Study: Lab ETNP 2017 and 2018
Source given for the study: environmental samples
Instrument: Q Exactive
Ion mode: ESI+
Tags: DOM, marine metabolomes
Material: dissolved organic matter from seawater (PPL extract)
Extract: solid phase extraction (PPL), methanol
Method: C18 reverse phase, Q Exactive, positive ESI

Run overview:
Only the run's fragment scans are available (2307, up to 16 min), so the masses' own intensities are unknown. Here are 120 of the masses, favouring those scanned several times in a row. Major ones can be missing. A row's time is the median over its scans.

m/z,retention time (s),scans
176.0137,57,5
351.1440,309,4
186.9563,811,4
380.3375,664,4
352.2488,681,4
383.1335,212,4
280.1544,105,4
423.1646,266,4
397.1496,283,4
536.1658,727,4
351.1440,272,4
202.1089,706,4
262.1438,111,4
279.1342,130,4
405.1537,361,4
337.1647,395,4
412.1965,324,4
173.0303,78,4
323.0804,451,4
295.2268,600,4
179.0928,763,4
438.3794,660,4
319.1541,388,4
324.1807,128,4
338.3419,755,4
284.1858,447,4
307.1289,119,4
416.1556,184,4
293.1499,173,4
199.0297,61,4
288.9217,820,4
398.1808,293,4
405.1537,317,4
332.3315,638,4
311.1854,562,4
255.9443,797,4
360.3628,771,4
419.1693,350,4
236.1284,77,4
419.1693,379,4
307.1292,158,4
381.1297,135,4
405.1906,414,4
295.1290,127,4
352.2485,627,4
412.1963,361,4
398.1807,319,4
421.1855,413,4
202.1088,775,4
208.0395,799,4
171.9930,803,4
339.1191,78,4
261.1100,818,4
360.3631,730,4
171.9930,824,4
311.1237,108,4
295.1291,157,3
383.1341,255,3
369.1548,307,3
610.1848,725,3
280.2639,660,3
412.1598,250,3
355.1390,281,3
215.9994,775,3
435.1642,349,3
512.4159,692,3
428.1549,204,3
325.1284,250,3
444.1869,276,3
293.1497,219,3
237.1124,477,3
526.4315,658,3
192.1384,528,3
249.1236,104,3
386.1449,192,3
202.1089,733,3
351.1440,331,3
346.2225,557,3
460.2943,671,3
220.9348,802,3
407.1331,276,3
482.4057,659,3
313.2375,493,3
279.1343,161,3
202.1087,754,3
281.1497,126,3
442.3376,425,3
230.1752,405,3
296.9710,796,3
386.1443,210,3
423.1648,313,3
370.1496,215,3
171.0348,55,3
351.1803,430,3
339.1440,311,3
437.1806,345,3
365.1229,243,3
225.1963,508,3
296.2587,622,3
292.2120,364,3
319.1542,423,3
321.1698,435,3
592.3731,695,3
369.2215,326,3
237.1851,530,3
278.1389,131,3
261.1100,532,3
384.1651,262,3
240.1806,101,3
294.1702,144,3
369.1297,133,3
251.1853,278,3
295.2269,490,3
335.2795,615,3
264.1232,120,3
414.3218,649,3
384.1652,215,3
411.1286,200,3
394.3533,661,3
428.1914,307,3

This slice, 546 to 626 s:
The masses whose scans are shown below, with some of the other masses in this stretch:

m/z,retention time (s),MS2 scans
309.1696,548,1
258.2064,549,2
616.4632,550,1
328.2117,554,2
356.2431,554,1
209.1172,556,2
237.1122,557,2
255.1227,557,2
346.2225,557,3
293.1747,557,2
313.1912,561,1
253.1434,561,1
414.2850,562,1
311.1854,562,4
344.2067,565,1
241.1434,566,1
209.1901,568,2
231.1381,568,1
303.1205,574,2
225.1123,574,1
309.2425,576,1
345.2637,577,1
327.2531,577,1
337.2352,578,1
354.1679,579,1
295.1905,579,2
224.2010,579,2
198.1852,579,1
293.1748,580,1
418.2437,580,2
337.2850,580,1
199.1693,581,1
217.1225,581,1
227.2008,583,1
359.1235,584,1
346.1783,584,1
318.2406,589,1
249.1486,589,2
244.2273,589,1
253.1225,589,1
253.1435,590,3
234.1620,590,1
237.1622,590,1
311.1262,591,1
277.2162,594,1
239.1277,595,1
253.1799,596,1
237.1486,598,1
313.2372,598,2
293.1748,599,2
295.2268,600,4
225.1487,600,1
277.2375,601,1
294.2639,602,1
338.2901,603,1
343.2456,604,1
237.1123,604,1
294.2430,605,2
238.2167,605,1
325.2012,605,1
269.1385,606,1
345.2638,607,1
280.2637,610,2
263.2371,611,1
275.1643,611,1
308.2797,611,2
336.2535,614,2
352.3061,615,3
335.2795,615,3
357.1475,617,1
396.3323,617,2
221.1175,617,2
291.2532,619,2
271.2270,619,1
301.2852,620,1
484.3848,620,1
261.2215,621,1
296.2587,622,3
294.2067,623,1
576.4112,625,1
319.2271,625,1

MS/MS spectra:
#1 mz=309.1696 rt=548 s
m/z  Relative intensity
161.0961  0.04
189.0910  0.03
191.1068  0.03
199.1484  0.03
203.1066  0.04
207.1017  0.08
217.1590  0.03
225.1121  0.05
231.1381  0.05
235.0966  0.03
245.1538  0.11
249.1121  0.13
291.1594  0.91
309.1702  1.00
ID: C17H25O5+; most likely C17H24O5 as [M+H]+. No structure assigned. (p = 0.99).
Peak assignments:
309.1702: C17H25O5+ precursor
291.1594: C17H23O4+ loss of H2O
249.1121: C14H17O4+ loss of C3H8O
245.1538: C16H21O2+ loss of CH2O2 + H2O
231.1381: C15H19O2+ loss of C2H6O3
225.1121: C12H17O4+ loss of C5H8O
207.1017: C12H15O3+
203.1066: C13H15O2+
161.0961: C11H13O+

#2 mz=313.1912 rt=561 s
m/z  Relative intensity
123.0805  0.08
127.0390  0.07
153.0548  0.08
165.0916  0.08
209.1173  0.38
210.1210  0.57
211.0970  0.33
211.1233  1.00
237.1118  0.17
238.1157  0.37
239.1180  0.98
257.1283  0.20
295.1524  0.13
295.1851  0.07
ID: Mass differences fit C4H8 to 257.1283. Fragments with one fitting formula: 165.0916 C10H13O2+, 123.0805 C8H11O+. Formula: undetermined. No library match.

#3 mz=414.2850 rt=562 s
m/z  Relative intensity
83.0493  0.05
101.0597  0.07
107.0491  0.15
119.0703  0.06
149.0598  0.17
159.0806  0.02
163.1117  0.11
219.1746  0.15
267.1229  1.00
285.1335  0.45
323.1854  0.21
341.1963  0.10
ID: The ion is C22H40NO6+. Some main peaks are unassigned, so the spectrum may be mixed.

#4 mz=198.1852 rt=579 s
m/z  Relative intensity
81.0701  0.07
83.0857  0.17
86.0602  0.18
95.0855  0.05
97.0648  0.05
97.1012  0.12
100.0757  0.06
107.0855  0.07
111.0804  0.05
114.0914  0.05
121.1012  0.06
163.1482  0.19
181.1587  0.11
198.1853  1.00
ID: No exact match. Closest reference: 3-hydroxylauric acid, CCCCCCCCCC(O)CC(=O)O ([M+H-H2O]+ 199.1693), shifted by -0.9840 (+HN -O). Ion formula C12H24NO+. Likely change: O replaced by NH (such as acid to amide).
Peak assignments:
198.1853: C12H24NO+ precursor
181.1587: C12H21O+ loss of NH3
163.1482: C12H19+ loss of H2O + NH3
121.1012: C9H13+
114.0914: C6H12NO+ loss of C6H12
111.0804: C7H11O+ loss of C5H13N
107.0855: C8H11+
100.0757: C5H10NO+ loss of C7H14
97.1012: C7H13+
97.0648: C6H9O+
95.0855: C7H11+
86.0602: C4H8NO+
83.0857: C6H11+
81.0701: C6H9+

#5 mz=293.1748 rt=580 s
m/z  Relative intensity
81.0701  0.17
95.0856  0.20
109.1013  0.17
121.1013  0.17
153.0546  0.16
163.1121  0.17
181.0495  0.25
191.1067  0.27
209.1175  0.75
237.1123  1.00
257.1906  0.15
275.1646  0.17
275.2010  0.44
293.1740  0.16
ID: The ion is C17H25O4+. (p = 1.00).
Peak assignments:
293.1740: C17H25O4+ precursor
275.1646: C17H23O3+ loss of H2O
237.1123: C13H17O4+ loss of C4H8
209.1175: C12H17O3+ loss of C5H8O
191.1067: C12H15O2+
181.0495: C9H9O4+
163.1121: C11H15O+
153.0546: C8H9O3+
121.1013: C9H13+
109.1013: C8H13+
95.0856: C7H11+
81.0701: C6H9+

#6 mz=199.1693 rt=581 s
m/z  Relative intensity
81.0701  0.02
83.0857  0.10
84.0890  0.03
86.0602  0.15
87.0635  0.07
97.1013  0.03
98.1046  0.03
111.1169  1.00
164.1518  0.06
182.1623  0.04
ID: C12H23O2+; most likely C12H22O2 as [M+H]+. No structure assigned. A better scan would help confirm this. (p = 0.84).
Peak assignments:
111.1169: C8H15+ loss of C4H8O2
83.0857: C6H11+

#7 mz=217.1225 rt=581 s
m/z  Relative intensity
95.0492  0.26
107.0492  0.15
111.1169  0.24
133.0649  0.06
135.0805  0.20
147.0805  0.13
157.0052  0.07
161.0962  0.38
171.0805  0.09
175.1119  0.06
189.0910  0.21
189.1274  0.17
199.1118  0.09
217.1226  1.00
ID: The ion is C14H17O2+. (p = 0.99).
Peak assignments:
217.1226: C14H17O2+ precursor
199.1118: C14H15O+ loss of H2O
189.1274: C13H17O+ loss of CO
189.0910: C12H13O2+ loss of C2H4
175.1119: C12H15O+ loss of C2H2O
171.0805: C12H11O+ loss of C2H6O
161.0962: C11H13O+ loss of C3H4O
147.0805: C10H11O+ loss of C4H6O
135.0805: C9H11O+ loss of C5H6O
133.0649: C9H9O+ loss of C5H8O
107.0492: C7H7O+
95.0492: C6H7O+

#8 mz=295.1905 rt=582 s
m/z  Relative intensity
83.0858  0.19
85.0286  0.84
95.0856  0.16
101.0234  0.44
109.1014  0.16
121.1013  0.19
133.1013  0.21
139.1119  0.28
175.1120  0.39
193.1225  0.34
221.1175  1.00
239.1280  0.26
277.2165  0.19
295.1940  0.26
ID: C17H27O4+; most likely C17H26O4 as [M+H]+. No structure assigned. (p = 0.84).
Peak assignments:
295.1940: C17H27O4+ precursor
239.1280: C13H19O4+ loss of C4H8
221.1175: C13H17O3+ loss of C4H10O
193.1225: C12H17O2+
175.1120: C12H15O+
139.1119: C9H15O+
133.1013: C10H13+
121.1013: C9H13+
109.1014: C8H13+
101.0234: C4H5O3+
95.0856: C7H11+
85.0286: C4H5O2+
83.0858: C6H11+

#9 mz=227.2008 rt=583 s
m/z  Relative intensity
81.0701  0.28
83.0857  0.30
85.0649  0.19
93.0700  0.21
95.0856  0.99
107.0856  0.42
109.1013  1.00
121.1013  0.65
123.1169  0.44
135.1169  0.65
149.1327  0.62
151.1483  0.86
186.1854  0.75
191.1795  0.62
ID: The ion is C14H27O2+. (p = 1.00).
Peak assignments:
191.1795: C14H23+ loss of 2 H2O
151.1483: C11H19+ loss of C3H8O2
149.1327: C11H17+
123.1169: C9H15+
121.1013: C9H13+
109.1013: C8H13+
107.0856: C8H11+
95.0856: C7H11+
93.0700: C7H9+
85.0649: C5H9O+
83.0857: C6H11+
81.0701: C6H9+

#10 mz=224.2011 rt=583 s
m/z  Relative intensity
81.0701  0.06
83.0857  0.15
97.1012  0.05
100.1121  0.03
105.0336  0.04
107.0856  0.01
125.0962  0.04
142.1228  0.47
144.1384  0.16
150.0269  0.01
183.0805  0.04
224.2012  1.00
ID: C14H26NO+; most likely C14H25NO as [M+H]+. No structure assigned. (p = 0.83).
Peak assignments:
224.2012: C14H26NO+ precursor
144.1384: C8H18NO+ loss of C6H8
142.1228: C8H16NO+ loss of C6H10
125.0962: C8H13O+ loss of C6H13N
100.1121: C6H14N+
97.1012: C7H13+
83.0857: C6H11+
81.0701: C6H9+

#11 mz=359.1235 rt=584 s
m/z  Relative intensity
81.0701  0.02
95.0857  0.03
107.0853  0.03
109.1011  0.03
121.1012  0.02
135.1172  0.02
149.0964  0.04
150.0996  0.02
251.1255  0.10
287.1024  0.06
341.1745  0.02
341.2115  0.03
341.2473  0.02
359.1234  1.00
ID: Fragments with one fitting formula: 149.0964 C10H13O+, 135.1172 C10H15+, 121.1012 C9H13+, 109.1011 C8H13+, 107.0853 C8H11+, 95.0857 C7H11+, 81.0701 C6H9+. Formula: undetermined. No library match.

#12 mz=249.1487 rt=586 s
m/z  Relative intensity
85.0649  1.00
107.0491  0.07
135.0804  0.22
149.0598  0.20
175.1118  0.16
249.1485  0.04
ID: The ion is C15H21O3+. (p = 1.00).
Peak assignments:
249.1485: C15H21O3+ precursor
175.1118: C12H15O+ loss of C3H6O2
149.0598: C9H9O2+
135.0804: C9H11O+
107.0491: C7H7O+
85.0649: C5H9O+

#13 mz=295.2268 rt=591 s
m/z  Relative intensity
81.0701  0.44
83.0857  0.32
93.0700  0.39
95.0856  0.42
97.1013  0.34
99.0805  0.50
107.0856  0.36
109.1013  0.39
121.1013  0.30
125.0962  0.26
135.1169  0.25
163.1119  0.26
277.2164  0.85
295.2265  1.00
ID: The ion is C18H31O3+. (p = 1.00).
Peak assignments:
295.2265: C18H31O3+ precursor
277.2164: C18H29O2+ loss of H2O
163.1119: C11H15O+
135.1169: C10H15+
125.0962: C8H13O+
121.1013: C9H13+
109.1013: C8H13+
107.0856: C8H11+
99.0805: C6H11O+
97.1013: C7H13+
95.0856: C7H11+
93.0700: C7H9+
83.0857: C6H11+
81.0701: C6H9+

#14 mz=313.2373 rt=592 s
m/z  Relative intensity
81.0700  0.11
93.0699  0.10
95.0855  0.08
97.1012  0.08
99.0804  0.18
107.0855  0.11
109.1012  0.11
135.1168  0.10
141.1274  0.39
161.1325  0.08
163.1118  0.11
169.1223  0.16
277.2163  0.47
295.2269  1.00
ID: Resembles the [M+H]+ spectrum of FA 18:2;O (m/z 297.2424); the precursor differs by +O. Likely C18H32O4, observed as [M+H]+. Probably an extra oxygen (hydroxylated or oxidized form); the site is not known. Treat the relationship as a lead only.
Peak assignments:
295.2269: C18H31O3+ loss of H2O
277.2163: C18H29O2+ loss of 2 H2O
169.1223: C10H17O2+
163.1118: C11H15O+
161.1325: C12H17+
135.1168: C10H15+
109.1012: C8H13+
107.0855: C8H11+
99.0804: C6H11O+
97.1012: C7H13+
95.0855: C7H11+
93.0699: C7H9+
81.0700: C6H9+

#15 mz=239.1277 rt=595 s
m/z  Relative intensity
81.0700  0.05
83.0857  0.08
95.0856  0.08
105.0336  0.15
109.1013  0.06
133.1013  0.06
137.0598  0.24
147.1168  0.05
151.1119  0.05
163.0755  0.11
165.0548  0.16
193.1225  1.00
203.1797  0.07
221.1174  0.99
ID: The ion is C13H19O4+. (p = 1.00).
Peak assignments:
221.1174: C13H17O3+ loss of H2O
193.1225: C12H17O2+ loss of CH2O2
165.0548: C9H9O3+ loss of C4H10O
163.0755: C10H11O2+ loss of C3H8O2
151.1119: C10H15O+ loss of C3H4O3
147.1168: C11H15+ loss of C2H4O4
137.0598: C8H9O2+
133.1013: C10H13+
109.1013: C8H13+
105.0336: C7H5O+
95.0856: C7H11+
83.0857: C6H11+
81.0700: C6H9+

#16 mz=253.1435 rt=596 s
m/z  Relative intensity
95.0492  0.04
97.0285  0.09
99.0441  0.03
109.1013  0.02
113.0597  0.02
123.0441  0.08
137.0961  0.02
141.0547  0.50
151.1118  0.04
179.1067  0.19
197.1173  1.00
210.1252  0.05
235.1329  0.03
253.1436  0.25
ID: The ion is C14H21O4+. Possibly formed in the source. (p = 0.99).
Peak assignments:
253.1436: C14H21O4+ precursor
197.1173: C11H17O3+ loss of C3H4O
179.1067: C11H15O2+ loss of C3H6O2
141.0547: C7H9O3+
123.0441: C7H7O2+
97.0285: C5H5O2+

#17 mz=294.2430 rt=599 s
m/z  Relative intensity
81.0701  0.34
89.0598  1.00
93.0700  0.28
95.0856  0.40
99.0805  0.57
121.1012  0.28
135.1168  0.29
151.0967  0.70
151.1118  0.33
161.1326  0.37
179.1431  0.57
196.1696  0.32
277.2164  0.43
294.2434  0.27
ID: The ion is C18H32NO2+. (p = 0.91).
Peak assignments:
294.2434: C18H32NO2+ precursor
277.2164: C18H29O2+ loss of NH3
196.1696: C12H22NO+ loss of C6H10O
179.1431: C12H19O+
161.1326: C12H17+
151.1118: C10H15O+
135.1168: C10H15+
121.1012: C9H13+
99.0805: C6H11O+
95.0856: C7H11+
93.0700: C7H9+
81.0701: C6H9+

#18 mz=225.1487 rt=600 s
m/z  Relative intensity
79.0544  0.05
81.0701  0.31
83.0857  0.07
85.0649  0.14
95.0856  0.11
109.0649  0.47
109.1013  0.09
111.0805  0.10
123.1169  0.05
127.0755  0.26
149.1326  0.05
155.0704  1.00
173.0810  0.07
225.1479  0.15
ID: The ion is C13H21O3+. (p = 1.00).
Peak assignments:
225.1479: C13H21O3+ precursor
155.0704: C8H11O3+ loss of C5H10
149.1326: C11H17+ loss of C2H4O3
127.0755: C7H11O2+ loss of C6H10O
123.1169: C9H15+
111.0805: C7H11O+
109.1013: C8H13+
109.0649: C7H9O+
95.0856: C7H11+
85.0649: C5H9O+
83.0857: C6H11+
81.0701: C6H9+
79.0544: C6H7+

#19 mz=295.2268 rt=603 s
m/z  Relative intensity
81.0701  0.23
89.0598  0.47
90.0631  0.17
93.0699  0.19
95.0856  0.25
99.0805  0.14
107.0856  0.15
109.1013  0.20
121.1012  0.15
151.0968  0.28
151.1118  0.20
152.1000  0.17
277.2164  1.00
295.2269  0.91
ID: Elutes with scan 14, and the two masses fit one molecule, C18H32O4, as [M+H]+ there and [M+H-H2O]+ here. So this ion is probably C18H31O3+.
Peak assignments:
295.2269: C18H31O3+ precursor
277.2164: C18H29O2+ loss of H2O
151.1118: C10H15O+
121.1012: C9H13+
109.1013: C8H13+
107.0856: C8H11+
99.0805: C6H11O+
95.0856: C7H11+
93.0699: C7H9+
81.0701: C6H9+

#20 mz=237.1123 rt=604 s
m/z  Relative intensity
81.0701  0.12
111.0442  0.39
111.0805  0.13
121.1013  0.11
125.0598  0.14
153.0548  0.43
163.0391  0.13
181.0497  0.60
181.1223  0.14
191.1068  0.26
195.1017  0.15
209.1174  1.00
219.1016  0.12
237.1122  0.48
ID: The ion is C13H17O4+. (p = 0.99).
Peak assignments:
237.1122: C13H17O4+ precursor
219.1016: C13H15O3+ loss of H2O
209.1174: C12H17O3+ loss of CO
195.1017: C11H15O3+ loss of C2H2O
191.1068: C12H15O2+ loss of CH2O2
181.1223: C11H17O2+ loss of C2O2
181.0497: C9H9O4+ loss of C4H8
163.0391: C9H7O3+ loss of C4H10O
153.0548: C8H9O3+ loss of C5H8O
125.0598: C7H9O2+
121.1013: C9H13+
111.0805: C7H11O+
111.0442: C6H7O2+
81.0701: C6H9+

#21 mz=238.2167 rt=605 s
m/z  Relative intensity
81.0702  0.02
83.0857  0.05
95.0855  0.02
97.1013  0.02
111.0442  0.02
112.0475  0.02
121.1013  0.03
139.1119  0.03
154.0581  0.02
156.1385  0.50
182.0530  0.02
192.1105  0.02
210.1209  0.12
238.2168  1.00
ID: C15H28NO+; most likely C15H27NO as [M+H]+. No structure assigned. (p = 0.83).
Peak assignments:
238.2168: C15H28NO+ precursor
156.1385: C9H18NO+ loss of C6H10
139.1119: C9H15O+ loss of C6H13N
121.1013: C9H13+
97.1013: C7H13+
83.0857: C6H11+
Ranked candidates for C15H27NO [M+H]+:
N,3-dicyclohexylpropanamide, O=C(CCC1CCCCC1)NC1CCCCC1 (12%)
not listed (88%)

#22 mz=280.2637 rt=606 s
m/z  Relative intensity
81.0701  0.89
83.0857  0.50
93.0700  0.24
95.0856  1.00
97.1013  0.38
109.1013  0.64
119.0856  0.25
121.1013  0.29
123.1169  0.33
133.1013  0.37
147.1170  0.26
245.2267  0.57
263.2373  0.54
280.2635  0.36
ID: The ion is C18H34NO+. (p = 0.99). Likely class: Fatty Acyls.
Peak assignments:
280.2635: C18H34NO+ precursor
263.2373: C18H31O+ loss of NH3
245.2267: C18H29+ loss of H2O + NH3
147.1170: C11H15+
133.1013: C10H13+
123.1169: C9H15+
121.1013: C9H13+
119.0856: C9H11+
109.1013: C8H13+
97.1013: C7H13+
95.0856: C7H11+
93.0700: C7H9+
83.0857: C6H11+
81.0701: C6H9+

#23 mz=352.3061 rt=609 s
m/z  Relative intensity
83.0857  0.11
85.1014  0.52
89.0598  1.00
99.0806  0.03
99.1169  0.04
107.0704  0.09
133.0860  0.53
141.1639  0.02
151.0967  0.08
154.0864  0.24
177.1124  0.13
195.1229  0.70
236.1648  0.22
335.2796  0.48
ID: C18H42NO5+; most likely C18H38O5 as [M+NH4]+. No structure assigned. (p = 0.98). Likely class: Organooxygen compounds.
Peak assignments:
335.2796: C18H39O5+ loss of NH3
195.1229: C8H19O5+
151.0967: C6H15O4+
107.0704: C4H11O3+
85.1014: C6H13+
83.0857: C6H11+
Ranked candidates for C18H38O5 [M+NH4]+:
2-[2-[2-(2-decoxyethoxy)ethoxy]ethoxy]ethanol, CCCCCCCCCCOCCOCCOCCOCCO (37%)
2-[2-[2-[2-(8-methylnonoxy)ethoxy]ethoxy]ethoxy]ethanol, CC(C)CCCCCCCOCCOCCOCCOCCO (5%)
not listed (58%)

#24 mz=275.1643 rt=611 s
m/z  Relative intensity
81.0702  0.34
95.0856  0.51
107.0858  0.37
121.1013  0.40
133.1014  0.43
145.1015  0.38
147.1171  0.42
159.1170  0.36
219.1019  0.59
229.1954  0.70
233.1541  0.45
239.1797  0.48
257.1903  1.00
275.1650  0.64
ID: Best ion formula, uncertain: C17H23O3+. (p = 0.81).
Peak assignments:
275.1650: C17H23O3+ precursor
233.1541: C15H21O2+ loss of C2H2O
219.1019: C13H15O3+ loss of C4H8
159.1170: C12H15+
147.1171: C11H15+
145.1015: C11H13+
133.1014: C10H13+
121.1013: C9H13+
107.0858: C8H11+
95.0856: C7H11+
81.0702: C6H9+

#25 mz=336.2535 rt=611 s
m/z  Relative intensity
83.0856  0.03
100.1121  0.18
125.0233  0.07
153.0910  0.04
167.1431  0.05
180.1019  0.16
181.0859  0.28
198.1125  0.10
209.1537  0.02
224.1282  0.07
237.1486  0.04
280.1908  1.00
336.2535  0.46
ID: C20H34NO3+; most likely C20H33NO3 as [M+H]+. No structure assigned. (p = 0.97).
Peak assignments:
336.2535: C20H34NO3+ precursor
280.1908: C16H26NO3+ loss of C4H8
224.1282: C12H18NO3+
198.1125: C10H16NO3+
181.0859: C10H13O3+
180.1019: C10H14NO2+
167.1431: C11H19O+
125.0233: C6H5O3+
100.1121: C6H14N+

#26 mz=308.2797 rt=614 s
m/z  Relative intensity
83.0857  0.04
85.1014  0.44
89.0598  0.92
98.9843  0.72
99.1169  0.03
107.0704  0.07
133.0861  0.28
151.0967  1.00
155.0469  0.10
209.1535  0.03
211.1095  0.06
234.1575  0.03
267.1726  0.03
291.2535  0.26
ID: C16H38NO4+; most likely C16H34O4 as [M+NH4]+. No structure assigned. (p = 0.93). Likely class: Organooxygen compounds.
Peak assignments:
291.2535: C16H35O4+ loss of NH3
151.0967: C6H15O4+
107.0704: C4H11O3+
85.1014: C6H13+
83.0857: C6H11+
Ranked candidates for C16H34O4 [M+NH4]+:
2-[2-(2-decoxyethoxy)ethoxy]ethanol, CCCCCCCCCCOCCOCCOCCO (18%)
2-[2-[2-(8-methylnonoxy)ethoxy]ethoxy]ethanol, CC(C)CCCCCCCOCCOCCOCCO (8%)
2-[2-[2-(2-methylnonoxy)ethoxy]ethoxy]ethanol, CCCCCCCC(C)COCCOCCOCCO (4%)
2-[2-[2-(3-methylnonoxy)ethoxy]ethoxy]ethanol, CCCCCCC(C)CCOCCOCCOCCO (3%)
not listed (67%)

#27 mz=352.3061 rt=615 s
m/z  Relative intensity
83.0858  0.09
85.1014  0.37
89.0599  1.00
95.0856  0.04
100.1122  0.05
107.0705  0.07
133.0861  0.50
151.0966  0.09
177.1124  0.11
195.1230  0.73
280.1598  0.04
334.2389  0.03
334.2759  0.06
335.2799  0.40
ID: C18H42NO5+; most likely C18H38O5 as [M+NH4]+. No structure assigned. (p = 0.97). Likely class: Organooxygen compounds.
Peak assignments:
335.2799: C18H39O5+ loss of NH3
195.1230: C8H19O5+
151.0966: C6H15O4+
107.0705: C4H11O3+
95.0856: C7H11+
85.1014: C6H13+
83.0858: C6H11+
Ranked candidates for C18H38O5 [M+NH4]+:
2-[2-[2-(2-decoxyethoxy)ethoxy]ethoxy]ethanol, CCCCCCCCCCOCCOCCOCCOCCO (37%)
2-[2-[2-[2-(8-methylnonoxy)ethoxy]ethoxy]ethoxy]ethanol, CC(C)CCCCCCCOCCOCCOCCOCCO (5%)
not listed (58%)

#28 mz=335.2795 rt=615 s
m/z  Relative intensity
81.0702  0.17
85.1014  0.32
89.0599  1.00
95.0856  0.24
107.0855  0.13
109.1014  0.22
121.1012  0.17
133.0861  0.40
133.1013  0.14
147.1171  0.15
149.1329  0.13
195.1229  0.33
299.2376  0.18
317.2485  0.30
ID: Appears at about the same time as scan 23, and together they fit one molecule, C18H38O5, as [M+NH4]+ there and [M+H]+ here. That would make the ion C18H39O5+.
Peak assignments:
195.1229: C8H19O5+
149.1329: C11H17+
147.1171: C11H15+
133.1013: C10H13+
121.1012: C9H13+
109.1014: C8H13+
107.0855: C8H11+
95.0856: C7H11+
85.1014: C6H13+
81.0702: C6H9+
Ranked candidates for C18H38O5 [M+H]+:
2-[2-[2-(2-decoxyethoxy)ethoxy]ethoxy]ethanol, CCCCCCCCCCOCCOCCOCCOCCO (17%)
not listed (83%)

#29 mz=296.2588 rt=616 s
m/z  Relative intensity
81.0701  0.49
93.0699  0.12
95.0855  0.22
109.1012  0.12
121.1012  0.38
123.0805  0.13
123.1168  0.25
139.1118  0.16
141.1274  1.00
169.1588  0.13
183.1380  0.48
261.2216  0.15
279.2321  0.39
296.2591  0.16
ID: The ion is C18H34NO2+. (p = 1.00).
Peak assignments:
296.2591: C18H34NO2+ precursor
279.2321: C18H31O2+ loss of NH3
261.2216: C18H29O+ loss of H2O + NH3
183.1380: C11H19O2+
169.1588: C11H21O+
141.1274: C9H17O+
139.1118: C9H15O+
123.1168: C9H15+
123.0805: C8H11O+
121.1012: C9H13+
109.1012: C8H13+
95.0855: C7H11+
93.0699: C7H9+
81.0701: C6H9+

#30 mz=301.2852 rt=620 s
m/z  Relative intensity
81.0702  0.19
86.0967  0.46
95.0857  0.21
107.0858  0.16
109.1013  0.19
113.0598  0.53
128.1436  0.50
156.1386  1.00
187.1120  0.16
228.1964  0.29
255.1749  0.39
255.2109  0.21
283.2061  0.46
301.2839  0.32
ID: Best ion formula, uncertain: C17H37N2O2+. Another ion of the same compound would help confirm this. (p = 0.76).
Peak assignments:
301.2839: C17H37N2O2+ precursor
228.1964: C13H26NO2+ loss of C4H11N
156.1386: C9H18NO+
128.1436: C8H18N+
113.0598: C6H9O2+
109.1013: C8H13+
107.0858: C8H11+
95.0857: C7H11+
86.0967: C5H12N+
81.0702: C6H9+

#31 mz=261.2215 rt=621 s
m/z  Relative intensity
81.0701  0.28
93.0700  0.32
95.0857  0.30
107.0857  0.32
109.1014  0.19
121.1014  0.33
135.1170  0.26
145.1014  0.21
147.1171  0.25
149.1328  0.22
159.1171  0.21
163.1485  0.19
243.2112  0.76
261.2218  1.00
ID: The ion is C18H29O+. (p = 1.00). Likely class: Fatty Acyls.
Peak assignments:
261.2218: C18H29O+ precursor
243.2112: C18H27+ loss of H2O
163.1485: C12H19+ loss of C6H10O
159.1171: C12H15+
149.1328: C11H17+
147.1171: C11H15+
145.1014: C11H13+
135.1170: C10H15+
121.1014: C9H13+
109.1014: C8H13+
107.0857: C8H11+
95.0857: C7H11+
93.0700: C7H9+
81.0701: C6H9+

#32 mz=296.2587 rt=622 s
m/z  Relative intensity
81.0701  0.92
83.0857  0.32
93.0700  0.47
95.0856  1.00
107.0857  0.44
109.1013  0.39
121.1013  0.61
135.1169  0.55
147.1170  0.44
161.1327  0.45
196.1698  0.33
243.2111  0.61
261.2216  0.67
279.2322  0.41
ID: The ion is C18H34NO2+. (p = 1.00).
Peak assignments:
279.2322: C18H31O2+ loss of NH3
261.2216: C18H29O+ loss of H2O + NH3
243.2111: C18H27+ loss of 2 H2O + NH3
196.1698: C12H22NO+
161.1327: C12H17+
147.1170: C11H15+
135.1169: C10H15+
121.1013: C9H13+
109.1013: C8H13+
107.0857: C8H11+
95.0856: C7H11+
93.0700: C7H9+
83.0857: C6H11+
81.0701: C6H9+

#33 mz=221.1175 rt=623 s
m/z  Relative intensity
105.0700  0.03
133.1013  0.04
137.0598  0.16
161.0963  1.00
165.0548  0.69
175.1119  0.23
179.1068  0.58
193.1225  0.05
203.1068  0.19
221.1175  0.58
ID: The ion is C13H17O3+. (p = 1.00).
Peak assignments:
221.1175: C13H17O3+ precursor
203.1068: C13H15O2+ loss of H2O
193.1225: C12H17O2+ loss of CO
179.1068: C11H15O2+ loss of C2H2O
175.1119: C12H15O+ loss of CH2O2
165.0548: C9H9O3+ loss of C4H8
161.0963: C11H13O+ loss of C2H4O2
137.0598: C8H9O2+ loss of C5H8O
133.1013: C10H13+ loss of C3H4O3

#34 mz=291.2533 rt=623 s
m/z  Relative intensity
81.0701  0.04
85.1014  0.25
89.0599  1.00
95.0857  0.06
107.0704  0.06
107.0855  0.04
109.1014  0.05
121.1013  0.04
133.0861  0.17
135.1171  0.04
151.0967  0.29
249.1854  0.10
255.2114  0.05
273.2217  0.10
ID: C16H35O4+; most likely C16H34O4 as [M+H]+. No structure assigned. (p = 0.94). Likely class: Organooxygen compounds.
Peak assignments:
151.0967: C6H15O4+
121.1013: C9H13+
109.1014: C8H13+
107.0704: C4H11O3+
95.0857: C7H11+
85.1014: C6H13+
81.0701: C6H9+

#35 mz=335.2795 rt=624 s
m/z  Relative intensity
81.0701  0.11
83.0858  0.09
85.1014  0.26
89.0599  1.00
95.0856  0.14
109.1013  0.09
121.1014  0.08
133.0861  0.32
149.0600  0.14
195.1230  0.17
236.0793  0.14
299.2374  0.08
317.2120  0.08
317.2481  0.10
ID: This mass peaks at the same time as that of scan 23, and together they fit one molecule, C18H38O5, as [M+NH4]+ there and [M+H]+ here. So this ion is probably C18H39O5+.
Peak assignments:
195.1230: C8H19O5+
121.1014: C9H13+
109.1013: C8H13+
95.0856: C7H11+
85.1014: C6H13+
83.0858: C6H11+
81.0701: C6H9+

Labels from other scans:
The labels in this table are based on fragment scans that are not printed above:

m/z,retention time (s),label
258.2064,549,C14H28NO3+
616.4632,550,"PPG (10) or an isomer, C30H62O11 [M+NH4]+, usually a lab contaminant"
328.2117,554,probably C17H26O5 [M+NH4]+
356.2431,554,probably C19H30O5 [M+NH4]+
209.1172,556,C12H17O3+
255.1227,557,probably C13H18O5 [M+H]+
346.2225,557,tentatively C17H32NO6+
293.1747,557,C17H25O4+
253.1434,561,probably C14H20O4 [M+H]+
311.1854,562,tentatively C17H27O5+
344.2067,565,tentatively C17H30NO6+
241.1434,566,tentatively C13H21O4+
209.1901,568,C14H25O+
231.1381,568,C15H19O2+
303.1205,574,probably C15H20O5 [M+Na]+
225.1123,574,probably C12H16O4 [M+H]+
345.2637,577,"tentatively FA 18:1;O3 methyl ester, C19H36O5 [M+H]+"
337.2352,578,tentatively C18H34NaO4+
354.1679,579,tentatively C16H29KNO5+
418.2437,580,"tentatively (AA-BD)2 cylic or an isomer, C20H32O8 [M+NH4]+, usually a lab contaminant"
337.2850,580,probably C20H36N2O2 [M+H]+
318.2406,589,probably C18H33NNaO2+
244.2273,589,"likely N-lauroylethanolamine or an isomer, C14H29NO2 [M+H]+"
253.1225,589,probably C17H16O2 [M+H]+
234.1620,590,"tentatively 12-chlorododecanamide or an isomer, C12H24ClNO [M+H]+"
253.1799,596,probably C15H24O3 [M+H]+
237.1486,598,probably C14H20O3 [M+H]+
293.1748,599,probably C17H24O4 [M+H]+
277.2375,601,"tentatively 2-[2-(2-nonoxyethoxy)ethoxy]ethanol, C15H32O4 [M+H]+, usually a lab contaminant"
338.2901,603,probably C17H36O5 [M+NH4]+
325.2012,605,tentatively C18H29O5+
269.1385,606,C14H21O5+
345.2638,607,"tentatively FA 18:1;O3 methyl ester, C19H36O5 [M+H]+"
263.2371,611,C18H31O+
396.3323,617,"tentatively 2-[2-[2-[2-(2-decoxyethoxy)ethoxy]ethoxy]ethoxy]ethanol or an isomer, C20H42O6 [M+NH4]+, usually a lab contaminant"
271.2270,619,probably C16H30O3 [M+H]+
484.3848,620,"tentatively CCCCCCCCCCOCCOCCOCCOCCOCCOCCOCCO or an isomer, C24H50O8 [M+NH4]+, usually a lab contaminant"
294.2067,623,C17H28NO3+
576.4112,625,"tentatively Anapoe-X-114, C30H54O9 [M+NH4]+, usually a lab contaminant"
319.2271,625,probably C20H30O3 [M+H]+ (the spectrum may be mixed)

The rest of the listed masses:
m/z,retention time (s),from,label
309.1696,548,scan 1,probably C17H24O5 [M+H]+
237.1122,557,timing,probably [M+H-H2O]+ of the molecule that gives 255.1227 (C13H18O5)
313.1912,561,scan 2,unknown
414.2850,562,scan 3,probably C22H40NO6+ (the spectrum may be mixed)
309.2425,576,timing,probably [M+H-2H2O]+ of the molecule that gives 345.2637 (tentatively FA 18:1;O3 methyl ester)
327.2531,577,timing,probably [M+H-H2O]+ of the molecule that gives 345.2637 (tentatively FA 18:1;O3 methyl ester)
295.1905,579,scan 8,probably C17H26O4 [M+H]+
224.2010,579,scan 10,probably C14H25NO [M+H]+
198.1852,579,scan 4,C12H24NO+
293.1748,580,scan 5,C17H25O4+
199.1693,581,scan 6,probably C12H22O2 [M+H]+
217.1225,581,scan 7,C14H17O2+
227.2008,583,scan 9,C14H27O2+
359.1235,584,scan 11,unknown
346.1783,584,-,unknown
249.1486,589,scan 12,C15H21O3+
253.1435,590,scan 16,C14H21O4+
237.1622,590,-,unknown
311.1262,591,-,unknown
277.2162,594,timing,probably [M+H-2H2O]+ of the molecule that gives 313.2372 (C18H32O4)
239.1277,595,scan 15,C13H19O4+
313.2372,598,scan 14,probably C18H32O4 [M+H]+
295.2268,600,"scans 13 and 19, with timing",probably [M+H-H2O]+ of the molecule that gives 313.2372 (C18H32O4)
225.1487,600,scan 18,C13H21O3+
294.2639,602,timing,"probably [M+NH4]+ of the molecule that gives 277.2375 (tentatively 2-[2-(2-nonoxyethoxy)ethoxy]ethanol), usually a lab contaminant"
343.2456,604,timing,probably [M+Na]+ of the molecule that gives 338.2901 (C17H36O5)
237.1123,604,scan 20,C13H17O4+
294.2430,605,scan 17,C18H32NO2+
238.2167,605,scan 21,probably C15H27NO [M+H]+
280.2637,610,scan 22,C18H34NO+
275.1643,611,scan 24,tentatively C17H23O3+
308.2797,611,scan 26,"probably C16H34O4 [M+NH4]+, in a PEG-type series, so probably a contaminant"
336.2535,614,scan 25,probably C20H33NO3 [M+H]+
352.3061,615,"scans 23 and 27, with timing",probably [M+NH4]+ of the molecule that gives 335.2795 (C18H38O5)
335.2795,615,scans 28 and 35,probably C18H38O5 [M+H]+
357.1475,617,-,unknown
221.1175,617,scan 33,C13H17O3+
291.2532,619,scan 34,probably C16H34O4 [M+H]+
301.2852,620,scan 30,tentatively C17H37N2O2+
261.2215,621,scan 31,C18H29O+
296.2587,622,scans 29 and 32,C18H34NO2+

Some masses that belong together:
- At 557 s, 2 masses probably come from one molecule, C13H18O5: 255.1227 [M+H]+ and 237.1122 [M+H-H2O]+.
- At 577 s, 3 masses probably come from one molecule, tentatively FA 18:1;O3 methyl ester (C19H36O5): 345.2637 [M+H]+, 327.2531 [M+H-H2O]+ and 309.2425 [M+H-2H2O]+.
- At 598 s, 3 masses probably come from one molecule, C18H32O4: 313.2372 [M+H]+, 295.2268 [M+H-H2O]+ and 277.2162 [M+H-2H2O]+.
- At 601 s, 2 masses probably come from one molecule, tentatively 2-[2-(2-nonoxyethoxy)ethoxy]ethanol (C15H32O4), usually a lab contaminant: 277.2375 [M+H]+ and 294.2639 [M+NH4]+.
- At 603 s, 2 masses probably come from one molecule, C17H36O5: 338.2901 [M+NH4]+ and 343.2456 [M+Na]+.
- At 615 s, 2 masses probably come from one molecule, C18H38O5: 335.2795 [M+H]+ and 352.3061 [M+NH4]+.